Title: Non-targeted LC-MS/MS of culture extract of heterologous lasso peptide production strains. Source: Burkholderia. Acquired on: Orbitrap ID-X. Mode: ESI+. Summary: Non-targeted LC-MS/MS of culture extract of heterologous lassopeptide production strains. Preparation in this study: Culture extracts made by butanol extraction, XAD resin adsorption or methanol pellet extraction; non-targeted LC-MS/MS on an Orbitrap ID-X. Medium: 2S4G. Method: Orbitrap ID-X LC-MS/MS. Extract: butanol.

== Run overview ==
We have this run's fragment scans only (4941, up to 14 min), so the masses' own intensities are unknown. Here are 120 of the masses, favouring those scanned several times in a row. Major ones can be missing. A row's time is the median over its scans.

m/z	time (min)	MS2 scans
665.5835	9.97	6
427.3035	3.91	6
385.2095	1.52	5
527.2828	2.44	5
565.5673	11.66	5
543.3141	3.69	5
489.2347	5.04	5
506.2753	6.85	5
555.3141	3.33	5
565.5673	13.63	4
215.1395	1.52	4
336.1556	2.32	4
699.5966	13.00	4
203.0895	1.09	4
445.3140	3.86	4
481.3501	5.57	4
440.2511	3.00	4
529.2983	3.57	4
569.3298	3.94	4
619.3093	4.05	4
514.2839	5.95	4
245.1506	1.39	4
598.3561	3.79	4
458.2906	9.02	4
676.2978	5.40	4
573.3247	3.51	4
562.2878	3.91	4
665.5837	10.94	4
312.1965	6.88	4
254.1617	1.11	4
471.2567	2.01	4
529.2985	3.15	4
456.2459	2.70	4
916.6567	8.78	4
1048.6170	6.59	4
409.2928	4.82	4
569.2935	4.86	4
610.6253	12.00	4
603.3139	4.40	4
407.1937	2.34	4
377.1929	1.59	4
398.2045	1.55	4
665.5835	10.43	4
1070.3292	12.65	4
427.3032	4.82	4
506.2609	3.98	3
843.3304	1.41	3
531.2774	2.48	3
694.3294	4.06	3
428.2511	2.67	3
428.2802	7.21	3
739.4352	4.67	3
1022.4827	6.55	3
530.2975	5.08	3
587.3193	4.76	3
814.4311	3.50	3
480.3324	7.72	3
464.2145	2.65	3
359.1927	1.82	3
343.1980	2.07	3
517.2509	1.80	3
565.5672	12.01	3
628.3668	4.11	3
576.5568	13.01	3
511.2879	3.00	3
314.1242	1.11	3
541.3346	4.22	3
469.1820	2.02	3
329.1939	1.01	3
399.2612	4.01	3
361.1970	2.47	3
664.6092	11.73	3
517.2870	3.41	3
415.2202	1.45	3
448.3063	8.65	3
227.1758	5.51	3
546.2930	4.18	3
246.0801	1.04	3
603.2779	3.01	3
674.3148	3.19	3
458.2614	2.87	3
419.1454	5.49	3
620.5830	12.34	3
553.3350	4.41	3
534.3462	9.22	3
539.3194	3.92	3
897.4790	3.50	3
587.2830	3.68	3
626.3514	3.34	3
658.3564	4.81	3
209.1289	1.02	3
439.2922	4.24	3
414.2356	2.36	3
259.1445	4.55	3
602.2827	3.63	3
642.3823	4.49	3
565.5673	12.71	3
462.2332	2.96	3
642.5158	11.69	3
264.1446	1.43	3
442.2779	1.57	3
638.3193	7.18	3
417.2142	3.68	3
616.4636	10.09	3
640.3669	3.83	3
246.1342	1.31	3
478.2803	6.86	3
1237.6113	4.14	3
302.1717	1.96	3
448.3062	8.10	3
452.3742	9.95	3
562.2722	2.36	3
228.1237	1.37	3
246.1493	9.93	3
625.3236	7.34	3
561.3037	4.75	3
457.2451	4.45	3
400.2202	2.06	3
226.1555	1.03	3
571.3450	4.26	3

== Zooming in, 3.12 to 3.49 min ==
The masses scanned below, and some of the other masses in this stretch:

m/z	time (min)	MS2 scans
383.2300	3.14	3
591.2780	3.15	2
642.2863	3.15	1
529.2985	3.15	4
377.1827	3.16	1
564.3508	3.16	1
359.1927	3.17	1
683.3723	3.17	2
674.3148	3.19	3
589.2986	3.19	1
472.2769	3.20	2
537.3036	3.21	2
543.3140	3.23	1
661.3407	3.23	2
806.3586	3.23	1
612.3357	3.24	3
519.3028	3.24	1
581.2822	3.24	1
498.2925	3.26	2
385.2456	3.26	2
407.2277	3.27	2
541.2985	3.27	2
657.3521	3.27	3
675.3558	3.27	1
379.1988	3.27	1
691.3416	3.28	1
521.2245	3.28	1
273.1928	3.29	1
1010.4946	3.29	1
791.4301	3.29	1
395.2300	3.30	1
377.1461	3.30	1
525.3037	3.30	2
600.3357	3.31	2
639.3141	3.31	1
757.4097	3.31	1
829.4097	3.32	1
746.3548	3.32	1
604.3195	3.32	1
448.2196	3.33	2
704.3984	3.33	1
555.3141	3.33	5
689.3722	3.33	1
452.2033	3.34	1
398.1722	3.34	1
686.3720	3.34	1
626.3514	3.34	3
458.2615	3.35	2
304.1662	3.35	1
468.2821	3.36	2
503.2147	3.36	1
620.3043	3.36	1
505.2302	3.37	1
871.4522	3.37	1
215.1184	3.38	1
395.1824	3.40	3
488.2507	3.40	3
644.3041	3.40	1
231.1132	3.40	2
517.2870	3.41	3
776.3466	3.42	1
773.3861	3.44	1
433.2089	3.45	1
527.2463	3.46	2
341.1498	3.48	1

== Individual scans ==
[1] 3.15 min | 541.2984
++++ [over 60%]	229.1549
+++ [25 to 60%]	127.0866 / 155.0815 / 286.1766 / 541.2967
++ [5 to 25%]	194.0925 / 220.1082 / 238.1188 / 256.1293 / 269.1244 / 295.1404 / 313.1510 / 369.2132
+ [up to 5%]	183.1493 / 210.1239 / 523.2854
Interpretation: C24H41N6O8+; most likely C24H40N6O8 as [M+H]+. No structure assigned. Confidence 0.99. Class: Polypeptides.
Assigned peaks: 127.0866 = C6H11N2O+; 155.0815 = C7H11N2O2+; 183.1493 = C10H19N2O+; 194.0925 = C9H12N3O2+; 210.1239 = C10H16N3O2+; 220.1082 = C11H14N3O2+; 229.1549 = C11H21N2O3+; 238.1188 = C11H16N3O3+; 256.1293 = C11H18N3O4+; 269.1244 = C11H17N4O4+; 286.1766 = C13H24N3O4+; 295.1404 = C13H19N4O4+; 313.1510 = C13H21N4O5+; 369.2132 = C17H29N4O5+ (loss of C7H12N2O3); 541.2967 = C24H41N6O8+ (precursor)

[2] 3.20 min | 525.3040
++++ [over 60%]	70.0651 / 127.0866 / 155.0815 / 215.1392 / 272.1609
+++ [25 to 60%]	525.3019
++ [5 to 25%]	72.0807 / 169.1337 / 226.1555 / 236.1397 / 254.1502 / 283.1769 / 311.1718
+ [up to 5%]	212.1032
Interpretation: Tentative composition C24H41N6O7+. Confidence 0.72.
Assigned peaks: 70.0651 = C4H8N+; 72.0807 = C4H10N+; 127.0866 = C6H11N2O+; 155.0815 = C7H11N2O2+; 169.1337 = C9H17N2O+; 212.1032 = C9H14N3O3+; 215.1392 = C10H19N2O3+; 226.1555 = C11H20N3O2+; 236.1397 = C12H18N3O2+; 254.1502 = C12H20N3O3+; 272.1609 = C12H22N3O4+; 283.1769 = C13H23N4O3+; 311.1718 = C14H23N4O4+; 525.3019 = C24H41N6O7+ (precursor)

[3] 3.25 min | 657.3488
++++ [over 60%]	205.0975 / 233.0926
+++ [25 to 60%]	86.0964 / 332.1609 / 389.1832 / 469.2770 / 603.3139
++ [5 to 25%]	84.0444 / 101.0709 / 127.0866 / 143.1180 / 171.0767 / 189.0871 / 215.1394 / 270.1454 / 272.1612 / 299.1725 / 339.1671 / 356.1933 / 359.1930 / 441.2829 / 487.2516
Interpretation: By mass alone: 171.0767 C7H11N2O3+, 143.1180 C7H15N2O+, 127.0866 C6H11N2O+, 101.0709 C4H9N2O+, 86.0964 C5H12N+, 84.0444 C4H6NO+. Commonly read as 86.0964 (leucine or isoleucine immonium), though other structures fit. No formula scored well. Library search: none.

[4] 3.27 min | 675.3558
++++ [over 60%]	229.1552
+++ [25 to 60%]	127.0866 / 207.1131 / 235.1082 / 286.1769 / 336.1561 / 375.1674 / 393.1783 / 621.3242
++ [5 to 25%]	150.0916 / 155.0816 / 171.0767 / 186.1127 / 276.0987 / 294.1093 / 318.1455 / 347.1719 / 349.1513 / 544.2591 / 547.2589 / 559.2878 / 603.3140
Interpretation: Precursor loses 3 H2O to 621.3242. By mass alone: 171.0767 C7H11N2O3+, 155.0816 C7H11N2O2+, 150.0916 C9H12NO+, 127.0866 C6H11N2O+. No formula scored well. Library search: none.

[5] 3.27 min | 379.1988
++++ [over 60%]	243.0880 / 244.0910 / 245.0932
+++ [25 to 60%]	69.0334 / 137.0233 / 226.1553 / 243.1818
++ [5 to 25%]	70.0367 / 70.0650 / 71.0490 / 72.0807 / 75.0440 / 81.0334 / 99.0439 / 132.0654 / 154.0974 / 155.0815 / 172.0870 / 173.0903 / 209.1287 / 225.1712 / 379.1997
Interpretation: By mass alone: 172.0870 C10H10N3+, 155.0815 C7H11N2O2+, 154.0974 C7H12N3O+, 132.0654 C5H10NO3+, 99.0439 C5H7O2+, 81.0334 C5H5O+, 75.0440 C3H7O2+, 72.0807 C4H10N+, 71.0490 C4H7O+, 70.0650 C4H8N+, 69.0334 C4H5O+. No formula scored well. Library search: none.

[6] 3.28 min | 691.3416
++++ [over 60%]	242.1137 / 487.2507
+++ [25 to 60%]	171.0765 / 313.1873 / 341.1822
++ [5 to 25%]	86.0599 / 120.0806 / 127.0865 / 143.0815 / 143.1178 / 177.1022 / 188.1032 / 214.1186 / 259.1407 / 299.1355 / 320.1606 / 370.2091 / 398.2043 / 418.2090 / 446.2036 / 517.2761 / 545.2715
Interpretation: Tentative composition C31H47N8O10+. Another ion of the same compound would help confirm this. Confidence 0.90.
Assigned peaks: 86.0599 = C4H8NO+; 120.0806 = C8H10N+; 127.0865 = C6H11N2O+; 143.0815 = C6H11N2O2+; 143.1178 = C7H15N2O+; 171.0765 = C7H11N2O3+; 177.1022 = C10H13N2O+; 188.1032 = C7H14N3O3+; 214.1186 = C9H16N3O3+; 242.1137 = C10H16N3O4+; 313.1873 = C14H25N4O4+; 320.1606 = C16H22N3O4+; 370.2091 = C16H28N5O5+; 398.2043 = C17H28N5O6+; 487.2507 = C20H35N6O8+; 545.2715 = C26H37N6O7+ (loss of C5H10N2O3)

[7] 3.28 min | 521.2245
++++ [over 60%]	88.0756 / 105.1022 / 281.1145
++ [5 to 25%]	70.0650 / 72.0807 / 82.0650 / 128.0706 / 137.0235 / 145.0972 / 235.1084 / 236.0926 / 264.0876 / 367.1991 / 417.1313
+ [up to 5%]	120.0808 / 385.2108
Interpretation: By mass alone: 145.0972 C6H13N2O2+, 128.0706 C6H10NO2+, 105.1022 C4H13N2O+, 88.0756 C4H10NO+, 82.0650 C5H8N+, 72.0807 C4H10N+, 70.0650 C4H8N+. Commonly read as 70.0650 (proline immonium), though other structures fit. No formula scored well. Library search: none.

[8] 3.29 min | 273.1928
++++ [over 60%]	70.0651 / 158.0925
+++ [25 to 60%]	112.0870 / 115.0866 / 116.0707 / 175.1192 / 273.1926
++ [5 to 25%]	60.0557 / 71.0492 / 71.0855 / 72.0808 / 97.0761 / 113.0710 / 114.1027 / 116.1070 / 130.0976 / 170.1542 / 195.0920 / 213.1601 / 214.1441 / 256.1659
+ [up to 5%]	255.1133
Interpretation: C12H24N4O3, seen as [M+H]+. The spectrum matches Arg-C6:0, C(CCC)CC(=O)NC(CCCNC(=N)N)C(=O)O (MSI level 2).
Assigned peaks: 70.0651 = C4H8N+; 71.0492 = C4H7O+; 71.0855 = C5H11+ (piece *CCCCC); 72.0808 = C4H10N+; 97.0761 = C5H9N2+ (loss of C7H16N2O3); 112.0870 = C5H10N3+ (loss of C7H15NO3); 113.0710 = C5H9N2O+ (loss of C7H16N2O2); 114.1027 = C5H12N3+ (loss of C7H13NO3); 115.0866 = C5H11N2O+ (loss of C7H14N2O2); 116.0707 = C5H10NO2+ (loss of C7H15N3O); 116.1070 = C6H14NO+ (piece *NC(=O)CCCCC); 130.0976 = C5H12N3O+ (loss of C7H13NO2); 158.0925 = C6H12N3O2+ (piece *C(CCCNC(=N)N)C(=O)O); 170.1542 = C10H20NO+ (loss of C2H5N3O2); 175.1192 = C6H15N4O2+ (piece *NC(CCCNC(=N)N)C(=O)O); 213.1601 = C11H21N2O2+ (loss of CH4N2O); 214.1441 = C11H20NO3+ (piece *CCCC(NC(=O)CCCCC)C(=O)O); 256.1659 = C12H22N3O3+ (loss of NH3); 273.1926 = C12H25N4O3+ (precursor)

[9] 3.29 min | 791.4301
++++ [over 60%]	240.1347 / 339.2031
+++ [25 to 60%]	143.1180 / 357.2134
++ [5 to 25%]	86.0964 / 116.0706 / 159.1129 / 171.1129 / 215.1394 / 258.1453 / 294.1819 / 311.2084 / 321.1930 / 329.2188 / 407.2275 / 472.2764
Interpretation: By mass alone: 171.1129 C8H15N2O2+, 159.1129 C7H15N2O2+, 143.1180 C7H15N2O+, 116.0706 C5H10NO2+, 86.0964 C5H12N+. No formula scored well. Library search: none.

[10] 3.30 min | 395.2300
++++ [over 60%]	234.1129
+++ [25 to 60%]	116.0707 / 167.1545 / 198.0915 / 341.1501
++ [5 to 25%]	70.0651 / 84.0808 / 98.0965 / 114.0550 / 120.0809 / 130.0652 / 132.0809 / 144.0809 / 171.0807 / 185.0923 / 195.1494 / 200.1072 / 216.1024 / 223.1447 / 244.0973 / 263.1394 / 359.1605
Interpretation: By mass alone: 167.1545 C10H19N2+, 144.0809 C10H10N+, 132.0809 C9H10N+, 130.0652 C9H8N+, 120.0809 C8H10N+, 116.0707 C5H10NO2+, 114.0550 C5H8NO2+, 98.0965 C6H12N+, 84.0808 C5H10N+, 70.0651 C4H8N+. Commonly read as 120.0809 (phenylalanine immonium), 84.0808 (lysine or pipecolate immonium), 70.0651 (proline immonium), though other structures fit. No formula scored well. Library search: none.

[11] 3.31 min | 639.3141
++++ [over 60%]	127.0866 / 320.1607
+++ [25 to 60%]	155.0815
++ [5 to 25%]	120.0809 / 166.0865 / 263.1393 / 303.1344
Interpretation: Tentative composition C32H43N6O8+. Another ion of the same compound would help confirm this. Confidence 0.64.
Assigned peaks: 120.0809 = C8H10N+; 127.0866 = C6H11N2O+; 155.0815 = C7H11N2O2+; 166.0865 = C9H12NO2+; 263.1393 = C14H19N2O3+; 320.1607 = C16H22N3O4+

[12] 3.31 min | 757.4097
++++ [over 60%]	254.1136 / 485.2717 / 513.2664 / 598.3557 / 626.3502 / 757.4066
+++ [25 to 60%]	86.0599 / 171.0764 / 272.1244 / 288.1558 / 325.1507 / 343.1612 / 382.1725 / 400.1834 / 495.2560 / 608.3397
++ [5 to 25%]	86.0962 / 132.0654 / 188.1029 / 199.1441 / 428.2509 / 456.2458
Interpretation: By mass alone: 171.0764 C7H11N2O3+, 132.0654 C5H10NO3+, 86.0962 C5H12N+, 86.0599 C4H8NO+. Commonly read as 86.0962 (leucine or isoleucine immonium), though other structures fit. No formula scored well. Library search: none.

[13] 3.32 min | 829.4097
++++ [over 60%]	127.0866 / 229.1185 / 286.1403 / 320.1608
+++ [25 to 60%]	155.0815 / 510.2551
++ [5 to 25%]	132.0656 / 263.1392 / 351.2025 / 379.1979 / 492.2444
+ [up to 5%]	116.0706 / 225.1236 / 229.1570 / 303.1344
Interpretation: By mass alone: 155.0815 C7H11N2O2+, 132.0656 C5H10NO3+, 127.0866 C6H11N2O+. No formula scored well. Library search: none.

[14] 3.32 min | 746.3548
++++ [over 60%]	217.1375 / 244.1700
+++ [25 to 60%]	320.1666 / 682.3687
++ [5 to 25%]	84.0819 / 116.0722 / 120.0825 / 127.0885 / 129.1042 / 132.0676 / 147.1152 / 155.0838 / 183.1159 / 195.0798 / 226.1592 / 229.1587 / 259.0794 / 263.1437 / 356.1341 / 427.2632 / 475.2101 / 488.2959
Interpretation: C35H52N7O9S+; most likely C35H51N7O9S as [M+H]+. No structure assigned. This scan alone may not settle the call. Confidence 0.78.
Assigned peaks: 217.1375 = C10H21N2OS+; 226.1592 = C16H20N+; 229.1587 = C16H21O+; 244.1700 = C16H22NO+; 263.1437 = C19H19O+; 682.3687 = C35H50N6O8+•
Chance of each structure for C35H51N7O9S [M+H]+: CS(=O)CCC(NC(=O)C1CCC(=O)N1)C(=O)N1CCCC1C(=O)NC(Cc1ccccc1)C(=O)N1CCCC1C(=O)NC(CCCCN)C(=O)O (in silico), p=0.13; other, p=0.87

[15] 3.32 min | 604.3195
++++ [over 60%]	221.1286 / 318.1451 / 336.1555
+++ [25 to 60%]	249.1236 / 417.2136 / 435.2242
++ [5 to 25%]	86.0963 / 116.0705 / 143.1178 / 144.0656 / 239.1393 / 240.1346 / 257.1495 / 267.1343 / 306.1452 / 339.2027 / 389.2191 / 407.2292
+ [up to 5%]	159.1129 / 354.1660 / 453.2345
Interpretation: By mass alone: 144.0656 C6H10NO3+, 143.1178 C7H15N2O+, 116.0705 C5H10NO2+, 86.0963 C5H12N+. Candidate ion formulas, none certain: C26H46N5O11+ 0.21. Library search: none.

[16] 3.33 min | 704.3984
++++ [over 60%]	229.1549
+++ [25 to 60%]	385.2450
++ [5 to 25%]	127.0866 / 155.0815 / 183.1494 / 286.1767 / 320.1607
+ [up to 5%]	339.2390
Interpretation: By mass alone: 155.0815 C7H11N2O2+, 127.0866 C6H11N2O+. No formula scored well. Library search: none.

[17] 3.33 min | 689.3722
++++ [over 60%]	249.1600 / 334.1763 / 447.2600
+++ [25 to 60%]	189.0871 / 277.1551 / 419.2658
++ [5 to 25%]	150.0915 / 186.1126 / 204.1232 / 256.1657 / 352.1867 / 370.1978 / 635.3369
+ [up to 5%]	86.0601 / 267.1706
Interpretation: By mass alone: 150.0915 C9H12NO+. No formula scored well. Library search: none.

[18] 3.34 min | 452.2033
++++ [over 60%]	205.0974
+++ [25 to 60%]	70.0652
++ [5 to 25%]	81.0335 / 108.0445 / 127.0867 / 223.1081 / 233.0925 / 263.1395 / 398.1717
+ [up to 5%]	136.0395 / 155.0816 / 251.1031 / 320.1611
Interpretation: Tentative composition C21H30N3O8+. Confidence 0.58.
Assigned peaks: 70.0652 = C4H8N+; 81.0335 = C5H5O+; 108.0445 = C6H6NO+; 127.0867 = C6H11N2O+; 136.0395 = C7H6NO2+; 155.0816 = C7H11N2O2+; 205.0974 = C11H13N2O2+; 223.1081 = C11H15N2O3+; 233.0925 = C12H13N2O3+; 251.1031 = C12H15N2O4+; 263.1395 = C14H19N2O3+ (loss of C7H11NO5); 320.1611 = C16H22N3O4+ (loss of C5H8O4); 398.1717 = C21H24N3O5+ (loss of 3 H2O)

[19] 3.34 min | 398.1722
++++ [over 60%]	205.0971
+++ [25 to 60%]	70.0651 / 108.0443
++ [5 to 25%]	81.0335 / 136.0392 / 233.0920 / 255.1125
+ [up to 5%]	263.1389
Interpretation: Tentative composition C21H24N3O5+. Another ion of the same compound would help confirm this. Confidence 0.74.
Assigned peaks: 70.0651 = C4H8N+; 81.0335 = C5H5O+; 108.0443 = C6H6NO+; 136.0392 = C7H6NO2+; 205.0971 = C11H13N2O2+ (loss of C10H11NO3); 233.0920 = C12H13N2O3+ (loss of C9H11NO2); 255.1125 = C15H15N2O2+ (loss of C6H9NO3); 263.1389 = C14H19N2O3+ (loss of C7H5NO2)

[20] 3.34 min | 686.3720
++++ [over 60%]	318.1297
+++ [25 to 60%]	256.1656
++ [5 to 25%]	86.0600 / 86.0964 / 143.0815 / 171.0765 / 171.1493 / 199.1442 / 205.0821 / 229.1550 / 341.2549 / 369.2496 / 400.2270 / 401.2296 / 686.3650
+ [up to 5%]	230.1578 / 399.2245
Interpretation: C30H52N7O11+; most likely C30H51N7O11 as [M+H]+. No structure assigned. Confidence 0.77.
Assigned peaks: 86.0600 = C4H8NO+; 86.0964 = C5H12N+; 143.0815 = C6H11N2O2+; 171.0765 = C7H11N2O3+; 171.1493 = C9H19N2O+; 199.1442 = C10H19N2O2+; 205.0821 = C7H13N2O5+; 229.1550 = C11H21N2O3+; 256.1656 = C12H22N3O3+; 318.1297 = C12H20N3O7+; 341.2549 = C17H33N4O3+; 399.2245 = C18H31N4O6+; 686.3650 = C30H52N7O11+ (precursor)

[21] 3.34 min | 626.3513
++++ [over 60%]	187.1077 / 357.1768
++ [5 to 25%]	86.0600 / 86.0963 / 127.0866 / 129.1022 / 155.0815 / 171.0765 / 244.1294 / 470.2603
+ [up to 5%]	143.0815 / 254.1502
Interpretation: C28H48N7O9+; most likely C28H47N7O9 as [M+H]+. No structure assigned. This scan alone may not settle the call. Confidence 0.76.
Assigned peaks: 86.0600 = C4H8NO+; 86.0963 = C5H12N+; 127.0866 = C6H11N2O+; 129.1022 = C6H13N2O+; 143.0815 = C6H11N2O2+; 155.0815 = C7H11N2O2+; 171.0765 = C7H11N2O3+; 187.1077 = C8H15N2O3+; 244.1294 = C10H18N3O4+; 254.1502 = C12H20N3O3+; 357.1768 = C15H25N4O6+; 470.2603 = C21H36N5O7+ (loss of C7H12N2O2)

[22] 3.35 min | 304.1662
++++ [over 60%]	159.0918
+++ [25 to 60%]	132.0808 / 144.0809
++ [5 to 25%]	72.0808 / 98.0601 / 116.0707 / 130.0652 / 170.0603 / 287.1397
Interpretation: [M+H]+ of C16H21N3O3; probably tryptophylvaline, CC(C)C(NC(=O)C(N)Cc1c[nH]c2ccccc12)C(=O)O or a near isomer. Confidence 0.75. Class: Carboxylic acids and derivatives.
Assigned peaks: 72.0808 = C4H10N+; 98.0601 = C5H8NO+; 116.0707 = C5H10NO2+ (loss of C11H12N2O); 130.0652 = C9H8N+ (loss of C7H14N2O3); 132.0808 = C9H10N+ (loss of C7H12N2O3); 144.0809 = C10H10N+ (loss of C6H12N2O3); 159.0918 = C10H11N2+ (loss of C6H11NO3); 170.0603 = C11H8NO+ (loss of C5H14N2O2); 287.1397 = C16H19N2O3+ (loss of NH3)

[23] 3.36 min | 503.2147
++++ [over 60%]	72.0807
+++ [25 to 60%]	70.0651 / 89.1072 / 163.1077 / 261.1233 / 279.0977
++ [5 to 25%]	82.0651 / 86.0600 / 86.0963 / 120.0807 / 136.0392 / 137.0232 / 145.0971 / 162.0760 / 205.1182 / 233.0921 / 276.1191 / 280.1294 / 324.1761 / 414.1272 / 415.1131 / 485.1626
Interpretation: By mass alone: 163.1077 C6H15N2O3+, 145.0971 C6H13N2O2+, 120.0807 C8H10N+, 89.1072 C4H13N2+, 86.0963 C5H12N+, 86.0600 C4H8NO+, 82.0651 C5H8N+, 72.0807 C4H10N+, 70.0651 C4H8N+. Commonly read as 120.0807 (phenylalanine immonium), 70.0651 (proline immonium), though other structures fit. Candidate ion formulas, none certain: C24H31N4O8+ 0.23. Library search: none.

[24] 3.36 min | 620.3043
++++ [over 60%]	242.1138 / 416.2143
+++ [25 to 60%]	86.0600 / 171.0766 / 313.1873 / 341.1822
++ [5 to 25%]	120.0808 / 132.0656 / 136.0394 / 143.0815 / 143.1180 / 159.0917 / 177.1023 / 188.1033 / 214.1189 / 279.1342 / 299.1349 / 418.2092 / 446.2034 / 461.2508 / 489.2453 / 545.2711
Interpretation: Tentative composition C28H42N7O9+. Another ion of the same compound would help confirm this. Confidence 0.77.
Assigned peaks: 86.0600 = C4H8NO+; 120.0808 = C8H10N+; 132.0656 = C5H10NO3+; 136.0394 = C7H6NO2+; 143.0815 = C6H11N2O2+; 143.1180 = C7H15N2O+; 159.0917 = C10H11N2+; 171.0766 = C7H11N2O3+; 177.1023 = C10H13N2O+; 188.1033 = C7H14N3O3+; 214.1189 = C9H16N3O3+; 242.1138 = C10H16N3O4+; 279.1342 = C14H19N2O4+; 313.1873 = C14H25N4O4+; 341.1822 = C15H25N4O5+; 416.2143 = C17H30N5O7+; 418.2092 = C20H28N5O5+; 446.2034 = C21H28N5O6+ (loss of C7H14N2O3); 489.2453 = C23H33N6O6+ (loss of C5H9NO3); 545.2711 = C26H37N6O7+ (loss of C2H5NO2)

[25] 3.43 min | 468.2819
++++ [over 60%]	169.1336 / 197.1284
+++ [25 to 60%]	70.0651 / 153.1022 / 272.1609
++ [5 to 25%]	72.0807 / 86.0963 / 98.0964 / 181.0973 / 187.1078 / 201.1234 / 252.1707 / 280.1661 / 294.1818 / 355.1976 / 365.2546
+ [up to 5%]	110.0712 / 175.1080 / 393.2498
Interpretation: C22H38N5O6+; most likely C22H37N5O6 as [M+H]+. No structure assigned. Confidence 0.98. Class: Polypeptides.
Assigned peaks: 70.0651 = C4H8N+; 72.0807 = C4H10N+; 86.0963 = C5H12N+; 98.0964 = C6H12N+; 110.0712 = C5H8N3+; 153.1022 = C8H13N2O+; 169.1336 = C9H17N2O+; 175.1080 = C7H15N2O3+; 181.0973 = C9H13N2O2+; 187.1078 = C8H15N2O3+; 197.1284 = C10H17N2O2+; 201.1234 = C9H17N2O3+; 252.1707 = C13H22N3O2+; 272.1609 = C12H22N3O4+ (loss of C10H16N2O2); 280.1661 = C14H22N3O3+ (loss of C8H16N2O3); 294.1818 = C15H24N3O3+ (loss of C7H14N2O3); 355.1976 = C16H27N4O5+ (loss of C6H11NO); 365.2546 = C19H33N4O3+ (loss of C3H5NO3); 393.2498 = C20H33N4O4+ (loss of C2H5NO2)

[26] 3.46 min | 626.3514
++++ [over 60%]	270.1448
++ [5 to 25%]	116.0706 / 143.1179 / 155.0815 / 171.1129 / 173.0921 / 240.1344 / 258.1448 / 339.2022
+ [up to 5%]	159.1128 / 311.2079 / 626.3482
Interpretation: C28H48N7O9+; most likely C28H47N7O9 as [M+H]+. No structure assigned. Confidence 0.76.
Assigned peaks: 116.0706 = C5H10NO2+; 143.1179 = C7H15N2O+; 155.0815 = C7H11N2O2+; 159.1128 = C7H15N2O2+; 171.1129 = C8H15N2O2+; 173.0921 = C7H13N2O3+; 240.1344 = C11H18N3O3+; 258.1448 = C11H20N3O4+; 270.1448 = C12H20N3O4+; 311.2079 = C15H27N4O3+; 626.3482 = C28H48N7O9+ (precursor)

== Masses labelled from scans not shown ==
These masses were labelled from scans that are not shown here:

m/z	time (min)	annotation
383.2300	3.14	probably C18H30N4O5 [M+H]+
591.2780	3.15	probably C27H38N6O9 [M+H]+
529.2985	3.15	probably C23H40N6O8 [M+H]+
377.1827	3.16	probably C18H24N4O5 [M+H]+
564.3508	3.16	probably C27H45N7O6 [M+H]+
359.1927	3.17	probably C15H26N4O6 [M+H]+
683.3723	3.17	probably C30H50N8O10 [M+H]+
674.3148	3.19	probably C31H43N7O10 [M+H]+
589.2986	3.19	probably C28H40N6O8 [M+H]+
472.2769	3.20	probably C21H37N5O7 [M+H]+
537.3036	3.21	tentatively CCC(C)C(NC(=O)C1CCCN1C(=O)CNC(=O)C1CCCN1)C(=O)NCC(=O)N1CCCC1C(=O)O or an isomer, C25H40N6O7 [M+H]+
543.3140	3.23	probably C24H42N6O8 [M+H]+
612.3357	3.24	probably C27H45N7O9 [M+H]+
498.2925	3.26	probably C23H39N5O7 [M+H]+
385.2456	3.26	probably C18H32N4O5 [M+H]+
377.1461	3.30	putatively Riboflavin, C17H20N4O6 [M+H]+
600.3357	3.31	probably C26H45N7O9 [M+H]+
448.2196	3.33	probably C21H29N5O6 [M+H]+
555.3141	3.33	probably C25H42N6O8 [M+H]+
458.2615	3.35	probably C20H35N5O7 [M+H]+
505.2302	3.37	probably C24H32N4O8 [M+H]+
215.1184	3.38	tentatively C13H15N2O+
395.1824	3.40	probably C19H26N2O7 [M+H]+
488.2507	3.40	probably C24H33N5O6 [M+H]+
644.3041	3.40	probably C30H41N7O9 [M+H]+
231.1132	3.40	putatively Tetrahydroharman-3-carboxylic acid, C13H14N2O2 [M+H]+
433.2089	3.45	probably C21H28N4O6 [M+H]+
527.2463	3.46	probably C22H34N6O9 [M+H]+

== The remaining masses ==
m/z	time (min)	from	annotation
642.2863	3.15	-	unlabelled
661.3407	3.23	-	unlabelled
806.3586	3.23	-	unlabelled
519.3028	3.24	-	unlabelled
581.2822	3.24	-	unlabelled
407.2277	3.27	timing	probably [M+Na]+ of the molecule that gives 385.2456 (C18H32N4O5)
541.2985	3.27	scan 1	probably C24H40N6O8 [M+H]+
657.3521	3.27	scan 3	unlabelled
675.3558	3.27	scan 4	unlabelled
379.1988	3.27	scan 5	unlabelled
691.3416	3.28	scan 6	tentatively C31H47N8O10+
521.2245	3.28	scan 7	unlabelled
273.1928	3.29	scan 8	putatively Arg-C6:0, C12H24N4O3 [M+H]+
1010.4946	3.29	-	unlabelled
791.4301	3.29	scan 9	unlabelled
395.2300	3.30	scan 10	unlabelled
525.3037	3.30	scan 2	tentatively C24H41N6O7+
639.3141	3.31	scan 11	tentatively C32H43N6O8+
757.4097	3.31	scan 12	unlabelled
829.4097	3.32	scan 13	unlabelled
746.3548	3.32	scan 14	probably C35H51N7O9S [M+H]+
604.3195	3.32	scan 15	unlabelled
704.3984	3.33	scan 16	unlabelled
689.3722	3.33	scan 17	unlabelled
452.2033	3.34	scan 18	tentatively C21H30N3O8+
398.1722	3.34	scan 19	tentatively C21H24N3O5+
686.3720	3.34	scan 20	probably C30H51N7O11 [M+H]+
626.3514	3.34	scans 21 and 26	probably C28H47N7O9 [M+H]+
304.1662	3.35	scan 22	likely tryptophylvaline or an isomer, C16H21N3O3 [M+H]+
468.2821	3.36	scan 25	probably C22H37N5O6 [M+H]+
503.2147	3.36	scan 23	unlabelled
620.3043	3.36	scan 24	tentatively C28H42N7O9+
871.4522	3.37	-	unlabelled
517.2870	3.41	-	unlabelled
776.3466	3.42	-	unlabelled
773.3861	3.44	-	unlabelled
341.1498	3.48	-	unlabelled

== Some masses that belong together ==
- At 3.26 min, 2 masses probably come from one molecule, C18H32N4O5: 385.2456 [M+H]+ and 407.2277 [M+Na]+.